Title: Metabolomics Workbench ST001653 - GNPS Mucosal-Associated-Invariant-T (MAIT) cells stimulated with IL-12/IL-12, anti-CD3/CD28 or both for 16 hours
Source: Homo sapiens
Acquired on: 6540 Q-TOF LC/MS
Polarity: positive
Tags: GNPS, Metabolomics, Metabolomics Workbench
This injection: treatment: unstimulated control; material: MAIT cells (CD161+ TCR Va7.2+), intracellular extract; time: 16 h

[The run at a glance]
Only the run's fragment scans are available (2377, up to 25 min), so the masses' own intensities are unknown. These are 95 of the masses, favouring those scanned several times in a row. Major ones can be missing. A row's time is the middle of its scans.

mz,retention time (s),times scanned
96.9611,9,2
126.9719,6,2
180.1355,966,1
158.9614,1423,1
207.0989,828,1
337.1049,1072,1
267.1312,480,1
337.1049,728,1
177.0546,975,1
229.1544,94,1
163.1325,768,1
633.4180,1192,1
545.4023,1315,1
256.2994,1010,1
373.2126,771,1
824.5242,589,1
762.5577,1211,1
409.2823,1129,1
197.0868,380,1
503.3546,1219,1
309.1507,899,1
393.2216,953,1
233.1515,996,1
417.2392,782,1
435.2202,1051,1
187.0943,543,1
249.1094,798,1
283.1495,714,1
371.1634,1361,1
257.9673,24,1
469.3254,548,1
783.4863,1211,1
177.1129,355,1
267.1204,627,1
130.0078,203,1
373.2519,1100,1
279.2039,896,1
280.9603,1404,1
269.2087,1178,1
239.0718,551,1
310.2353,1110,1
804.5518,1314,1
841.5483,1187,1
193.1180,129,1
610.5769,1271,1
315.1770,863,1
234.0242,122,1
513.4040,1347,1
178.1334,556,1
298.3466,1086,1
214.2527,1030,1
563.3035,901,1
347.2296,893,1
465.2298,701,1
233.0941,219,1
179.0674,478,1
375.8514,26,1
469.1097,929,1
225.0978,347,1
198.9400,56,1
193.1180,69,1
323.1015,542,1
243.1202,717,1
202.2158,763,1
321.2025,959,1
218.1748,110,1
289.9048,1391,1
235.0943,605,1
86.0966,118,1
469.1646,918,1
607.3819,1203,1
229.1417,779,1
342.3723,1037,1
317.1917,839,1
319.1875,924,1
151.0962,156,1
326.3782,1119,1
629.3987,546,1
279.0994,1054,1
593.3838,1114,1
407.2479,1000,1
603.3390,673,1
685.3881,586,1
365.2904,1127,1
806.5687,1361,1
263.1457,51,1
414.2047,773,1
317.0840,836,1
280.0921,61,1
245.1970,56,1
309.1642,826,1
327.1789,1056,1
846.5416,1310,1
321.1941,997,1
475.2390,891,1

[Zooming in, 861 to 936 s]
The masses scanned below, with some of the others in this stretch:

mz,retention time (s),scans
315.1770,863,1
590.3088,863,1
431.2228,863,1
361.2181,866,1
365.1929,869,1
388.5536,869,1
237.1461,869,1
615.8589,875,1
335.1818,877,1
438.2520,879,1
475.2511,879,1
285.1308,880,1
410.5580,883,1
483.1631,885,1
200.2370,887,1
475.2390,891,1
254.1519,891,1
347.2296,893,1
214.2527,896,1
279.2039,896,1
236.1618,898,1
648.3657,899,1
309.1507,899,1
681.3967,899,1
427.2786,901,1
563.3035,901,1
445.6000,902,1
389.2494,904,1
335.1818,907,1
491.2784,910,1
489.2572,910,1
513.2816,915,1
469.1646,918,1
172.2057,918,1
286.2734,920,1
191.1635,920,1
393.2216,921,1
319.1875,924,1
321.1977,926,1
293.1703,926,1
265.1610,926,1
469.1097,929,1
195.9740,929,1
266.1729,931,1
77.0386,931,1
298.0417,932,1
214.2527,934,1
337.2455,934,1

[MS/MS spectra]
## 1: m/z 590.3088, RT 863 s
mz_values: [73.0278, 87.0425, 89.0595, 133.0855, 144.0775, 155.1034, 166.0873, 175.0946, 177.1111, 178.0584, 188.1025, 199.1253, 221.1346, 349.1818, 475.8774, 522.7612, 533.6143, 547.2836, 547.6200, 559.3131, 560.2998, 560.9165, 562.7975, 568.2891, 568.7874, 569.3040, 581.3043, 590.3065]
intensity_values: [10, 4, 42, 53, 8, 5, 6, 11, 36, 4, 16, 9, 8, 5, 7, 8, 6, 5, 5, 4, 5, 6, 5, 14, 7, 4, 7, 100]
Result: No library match. No confident formula. Fragments with one fitting formula: 89.0595 C4H9O2+, 73.0278 C3H5O2+.

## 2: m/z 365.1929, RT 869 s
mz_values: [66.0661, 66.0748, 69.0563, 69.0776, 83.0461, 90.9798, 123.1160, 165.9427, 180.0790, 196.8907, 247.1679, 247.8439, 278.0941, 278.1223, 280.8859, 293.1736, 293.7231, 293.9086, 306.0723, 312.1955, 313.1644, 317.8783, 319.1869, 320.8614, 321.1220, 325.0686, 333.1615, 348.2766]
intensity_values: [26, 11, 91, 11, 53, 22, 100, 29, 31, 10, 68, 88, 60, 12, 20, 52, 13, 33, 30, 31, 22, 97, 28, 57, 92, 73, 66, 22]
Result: Best ion formula, uncertain: C18H30NaO6+. Some main peaks are unassigned, so the spectrum may be mixed.

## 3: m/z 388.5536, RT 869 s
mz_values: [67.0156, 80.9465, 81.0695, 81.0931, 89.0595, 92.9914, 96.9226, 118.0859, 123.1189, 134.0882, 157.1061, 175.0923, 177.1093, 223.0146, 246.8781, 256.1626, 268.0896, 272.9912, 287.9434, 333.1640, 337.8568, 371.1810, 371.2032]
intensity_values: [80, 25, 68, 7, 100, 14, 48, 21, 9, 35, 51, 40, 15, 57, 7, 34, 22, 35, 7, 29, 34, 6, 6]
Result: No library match. No confident formula. Fragments with one fitting formula: 118.0859 C5H12NO2+, 89.0595 C4H9O2+, 81.0695 C6H9+.

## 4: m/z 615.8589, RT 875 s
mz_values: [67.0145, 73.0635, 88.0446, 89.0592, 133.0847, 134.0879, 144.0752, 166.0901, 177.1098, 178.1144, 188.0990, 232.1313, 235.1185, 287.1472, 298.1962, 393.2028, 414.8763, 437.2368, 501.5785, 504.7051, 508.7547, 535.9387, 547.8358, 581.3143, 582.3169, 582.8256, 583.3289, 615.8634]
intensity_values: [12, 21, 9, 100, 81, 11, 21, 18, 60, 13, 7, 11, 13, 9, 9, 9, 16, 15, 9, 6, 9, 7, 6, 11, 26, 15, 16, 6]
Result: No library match. No confident formula. Fragments with one fitting formula: 89.0592 C4H9O2+.

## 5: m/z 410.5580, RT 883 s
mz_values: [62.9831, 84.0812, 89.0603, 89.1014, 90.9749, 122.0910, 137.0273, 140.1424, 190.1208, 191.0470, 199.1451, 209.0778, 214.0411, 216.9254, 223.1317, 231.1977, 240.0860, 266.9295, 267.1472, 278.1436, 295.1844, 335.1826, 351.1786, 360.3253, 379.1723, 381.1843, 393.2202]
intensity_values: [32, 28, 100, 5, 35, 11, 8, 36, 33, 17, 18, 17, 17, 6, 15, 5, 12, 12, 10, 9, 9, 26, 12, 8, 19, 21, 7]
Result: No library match. No confident formula. Fragments with one fitting formula: 140.1424 C9H18N+, 89.0603 C4H9O2+, 84.0812 C5H10N+.

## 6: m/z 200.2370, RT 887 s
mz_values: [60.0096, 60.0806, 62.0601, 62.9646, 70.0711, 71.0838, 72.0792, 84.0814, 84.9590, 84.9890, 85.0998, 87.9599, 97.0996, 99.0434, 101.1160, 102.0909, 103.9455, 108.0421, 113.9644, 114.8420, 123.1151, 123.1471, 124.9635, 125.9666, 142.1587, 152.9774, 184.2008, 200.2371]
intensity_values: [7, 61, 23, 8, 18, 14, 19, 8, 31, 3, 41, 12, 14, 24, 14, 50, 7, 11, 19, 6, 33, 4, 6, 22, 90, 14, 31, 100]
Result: The ion is C13H30N+. Some main peaks are unassigned, so the spectrum may be mixed.

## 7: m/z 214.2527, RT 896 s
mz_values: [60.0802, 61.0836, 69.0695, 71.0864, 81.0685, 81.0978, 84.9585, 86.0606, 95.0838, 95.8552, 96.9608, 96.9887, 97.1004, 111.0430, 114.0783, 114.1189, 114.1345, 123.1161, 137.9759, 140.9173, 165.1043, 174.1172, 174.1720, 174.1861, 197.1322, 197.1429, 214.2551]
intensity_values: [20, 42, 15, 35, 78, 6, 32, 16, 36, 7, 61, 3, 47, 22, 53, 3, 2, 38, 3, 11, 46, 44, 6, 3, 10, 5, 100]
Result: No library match. No confident formula. Fragments with one fitting formula: 60.0802 C3H10N+.

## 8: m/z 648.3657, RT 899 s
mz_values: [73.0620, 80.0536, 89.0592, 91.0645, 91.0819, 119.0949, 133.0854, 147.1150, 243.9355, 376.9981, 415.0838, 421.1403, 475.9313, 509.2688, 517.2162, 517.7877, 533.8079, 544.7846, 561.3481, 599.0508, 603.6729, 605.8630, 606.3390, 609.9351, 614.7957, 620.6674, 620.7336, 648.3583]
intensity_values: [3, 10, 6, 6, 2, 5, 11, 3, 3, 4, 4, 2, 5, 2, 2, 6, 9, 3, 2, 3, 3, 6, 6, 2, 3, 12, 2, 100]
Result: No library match. No confident formula. Fragments with one fitting formula: 89.0592 C4H9O2+.

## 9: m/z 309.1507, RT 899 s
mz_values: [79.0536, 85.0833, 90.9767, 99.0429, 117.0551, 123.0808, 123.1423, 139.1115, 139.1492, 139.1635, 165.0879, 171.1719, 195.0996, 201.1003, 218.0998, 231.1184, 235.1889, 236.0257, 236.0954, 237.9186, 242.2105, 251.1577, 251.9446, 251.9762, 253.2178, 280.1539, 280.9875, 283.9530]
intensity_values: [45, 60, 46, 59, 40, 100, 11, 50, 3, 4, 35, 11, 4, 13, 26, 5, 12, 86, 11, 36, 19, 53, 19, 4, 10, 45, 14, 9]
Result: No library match. No confident formula. Fragments with one fitting formula: 123.0808 C8H11O+, 117.0551 C5H9O3+, 79.0536 C6H7+.

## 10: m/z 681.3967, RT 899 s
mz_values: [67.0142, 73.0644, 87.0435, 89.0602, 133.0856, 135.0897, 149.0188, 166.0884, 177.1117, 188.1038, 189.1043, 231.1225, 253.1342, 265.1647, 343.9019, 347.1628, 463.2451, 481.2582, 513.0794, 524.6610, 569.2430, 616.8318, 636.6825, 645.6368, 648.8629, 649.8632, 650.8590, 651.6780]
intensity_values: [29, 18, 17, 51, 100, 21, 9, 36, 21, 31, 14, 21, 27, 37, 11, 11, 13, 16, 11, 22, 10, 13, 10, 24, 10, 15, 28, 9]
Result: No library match. No confident formula. Fragments with one fitting formula: 89.0602 C4H9O2+, 87.0435 C4H7O2+.

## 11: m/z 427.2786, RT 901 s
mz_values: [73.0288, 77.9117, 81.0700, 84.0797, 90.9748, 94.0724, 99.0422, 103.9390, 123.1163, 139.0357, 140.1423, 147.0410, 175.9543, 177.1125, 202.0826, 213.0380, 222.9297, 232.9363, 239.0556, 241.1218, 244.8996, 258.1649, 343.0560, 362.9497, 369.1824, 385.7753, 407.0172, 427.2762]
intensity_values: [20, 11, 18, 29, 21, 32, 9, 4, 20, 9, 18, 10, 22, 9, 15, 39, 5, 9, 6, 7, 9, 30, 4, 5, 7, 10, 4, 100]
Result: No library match. No confident formula. Fragments with one fitting formula: 123.1163 C9H15+, 81.0700 C6H9+, 73.0288 C3H5O2+.

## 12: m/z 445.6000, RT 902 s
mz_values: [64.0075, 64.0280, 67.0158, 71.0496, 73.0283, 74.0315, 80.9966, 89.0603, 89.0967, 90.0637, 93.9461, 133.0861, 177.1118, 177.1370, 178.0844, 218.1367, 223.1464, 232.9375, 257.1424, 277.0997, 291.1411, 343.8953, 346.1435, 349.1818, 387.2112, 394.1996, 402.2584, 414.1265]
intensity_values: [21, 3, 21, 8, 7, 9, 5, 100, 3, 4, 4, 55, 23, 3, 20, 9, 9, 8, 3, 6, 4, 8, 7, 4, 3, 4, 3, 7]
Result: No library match. No confident formula. Fragments with one fitting formula: 133.0861 C6H13O3+, 89.0603 C4H9O2+, 73.0283 C3H5O2+, 71.0496 C4H7O+.

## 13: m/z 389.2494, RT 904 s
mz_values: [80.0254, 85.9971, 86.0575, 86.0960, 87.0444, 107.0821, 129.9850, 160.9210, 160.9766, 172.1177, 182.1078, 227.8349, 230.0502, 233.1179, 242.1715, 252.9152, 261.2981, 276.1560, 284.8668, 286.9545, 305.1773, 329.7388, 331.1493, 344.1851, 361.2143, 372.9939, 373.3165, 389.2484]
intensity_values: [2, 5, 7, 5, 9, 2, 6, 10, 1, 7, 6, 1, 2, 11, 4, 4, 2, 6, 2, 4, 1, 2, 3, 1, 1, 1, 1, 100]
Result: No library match. No confident formula. Fragments with one fitting formula: 87.0444 C4H7O2+, 86.0960 C5H12N+.

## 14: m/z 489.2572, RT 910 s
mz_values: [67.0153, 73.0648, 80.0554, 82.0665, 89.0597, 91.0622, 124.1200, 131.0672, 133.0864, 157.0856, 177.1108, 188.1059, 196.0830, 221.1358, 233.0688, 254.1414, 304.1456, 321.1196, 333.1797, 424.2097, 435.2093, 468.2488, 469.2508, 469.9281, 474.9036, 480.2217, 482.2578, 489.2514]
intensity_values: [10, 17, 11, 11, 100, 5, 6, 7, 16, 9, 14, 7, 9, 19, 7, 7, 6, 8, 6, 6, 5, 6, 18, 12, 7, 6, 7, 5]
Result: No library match. No confident formula. Neutral losses: HF to 469.2508. Fragments with one fitting formula: 133.0864 C6H13O3+, 89.0597 C4H9O2+, 73.0648 C4H9O+.

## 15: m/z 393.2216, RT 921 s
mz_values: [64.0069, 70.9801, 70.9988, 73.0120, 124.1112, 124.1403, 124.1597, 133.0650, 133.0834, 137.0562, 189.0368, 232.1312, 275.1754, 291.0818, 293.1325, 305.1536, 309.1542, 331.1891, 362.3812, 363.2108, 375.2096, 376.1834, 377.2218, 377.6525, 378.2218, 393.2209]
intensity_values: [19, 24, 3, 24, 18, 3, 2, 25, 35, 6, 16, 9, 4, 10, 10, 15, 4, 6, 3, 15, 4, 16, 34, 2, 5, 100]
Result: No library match. No confident formula. Neutral losses: H2O to 375.2096, CH2O to 363.2108. Fragments with one fitting formula: 124.1112 C8H14N+.

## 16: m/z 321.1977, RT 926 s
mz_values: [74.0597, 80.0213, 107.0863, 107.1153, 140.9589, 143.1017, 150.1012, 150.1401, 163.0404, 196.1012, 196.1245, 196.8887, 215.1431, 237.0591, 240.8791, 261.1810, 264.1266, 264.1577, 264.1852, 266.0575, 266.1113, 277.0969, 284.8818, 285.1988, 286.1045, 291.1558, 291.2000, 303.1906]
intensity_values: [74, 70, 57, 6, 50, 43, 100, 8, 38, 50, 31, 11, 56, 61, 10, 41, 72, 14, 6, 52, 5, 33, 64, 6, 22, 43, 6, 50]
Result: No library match. No confident formula. Fragments with one fitting formula: 107.0863 C8H11+, 74.0597 C3H8NO+.

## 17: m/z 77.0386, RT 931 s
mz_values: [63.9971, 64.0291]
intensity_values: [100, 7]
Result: Best ion formula, uncertain: C6H5+. May be an in-source fragment. Some main peaks are unassigned, so the spectrum may be mixed.

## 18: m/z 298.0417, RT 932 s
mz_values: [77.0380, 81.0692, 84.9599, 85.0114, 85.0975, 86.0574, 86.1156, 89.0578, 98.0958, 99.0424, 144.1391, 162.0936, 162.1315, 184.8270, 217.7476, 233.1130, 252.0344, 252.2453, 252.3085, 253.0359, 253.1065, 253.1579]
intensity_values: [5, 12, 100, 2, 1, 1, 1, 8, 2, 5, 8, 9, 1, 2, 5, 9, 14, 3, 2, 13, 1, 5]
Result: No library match. No confident formula. Fragments with one fitting formula: 81.0692 C6H9+.

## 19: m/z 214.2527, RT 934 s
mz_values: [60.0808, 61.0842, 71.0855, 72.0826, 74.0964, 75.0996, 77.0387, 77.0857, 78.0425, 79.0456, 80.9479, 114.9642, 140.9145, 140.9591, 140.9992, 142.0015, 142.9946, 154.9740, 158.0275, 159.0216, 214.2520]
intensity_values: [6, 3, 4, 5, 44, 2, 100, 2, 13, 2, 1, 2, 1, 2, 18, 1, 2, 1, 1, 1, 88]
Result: C14H32N+; most likely C14H31N as [M+H]+. No structure assigned.

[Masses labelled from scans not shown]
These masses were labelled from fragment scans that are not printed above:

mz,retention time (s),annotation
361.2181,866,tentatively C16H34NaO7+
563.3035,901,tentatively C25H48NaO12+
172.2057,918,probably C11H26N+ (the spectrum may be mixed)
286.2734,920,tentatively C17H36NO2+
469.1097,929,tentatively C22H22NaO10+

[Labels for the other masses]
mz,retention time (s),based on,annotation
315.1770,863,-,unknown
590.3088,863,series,"probably a PEG-type polymer or detergent, in a series 44.026 Da apart in neutral mass"
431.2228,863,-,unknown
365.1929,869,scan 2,tentatively C18H30NaO6+ (the spectrum may be mixed)
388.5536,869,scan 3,unknown
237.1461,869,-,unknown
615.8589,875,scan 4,unknown
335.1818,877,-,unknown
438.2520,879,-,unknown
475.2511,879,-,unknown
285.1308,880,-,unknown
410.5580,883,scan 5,unknown
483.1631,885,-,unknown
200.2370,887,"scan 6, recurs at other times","probably C13H30N+ (the spectrum may be mixed) (perhaps background, or a peak's tail)"
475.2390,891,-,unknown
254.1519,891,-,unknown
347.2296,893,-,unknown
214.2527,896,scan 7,unknown
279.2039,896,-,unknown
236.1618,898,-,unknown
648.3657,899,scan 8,unknown
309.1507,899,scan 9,unknown
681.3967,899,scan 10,unknown
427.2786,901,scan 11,unknown
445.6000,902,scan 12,unknown
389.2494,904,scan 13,unknown
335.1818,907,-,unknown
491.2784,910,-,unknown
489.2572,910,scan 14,unknown
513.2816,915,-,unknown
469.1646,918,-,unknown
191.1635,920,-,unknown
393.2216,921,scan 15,unknown
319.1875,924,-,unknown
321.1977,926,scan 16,unknown
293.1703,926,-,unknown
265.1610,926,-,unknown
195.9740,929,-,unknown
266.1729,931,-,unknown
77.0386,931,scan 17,tentatively C6H5+ (the spectrum may be mixed)
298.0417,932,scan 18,unknown
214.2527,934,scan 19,probably C14H31N [M+H]+
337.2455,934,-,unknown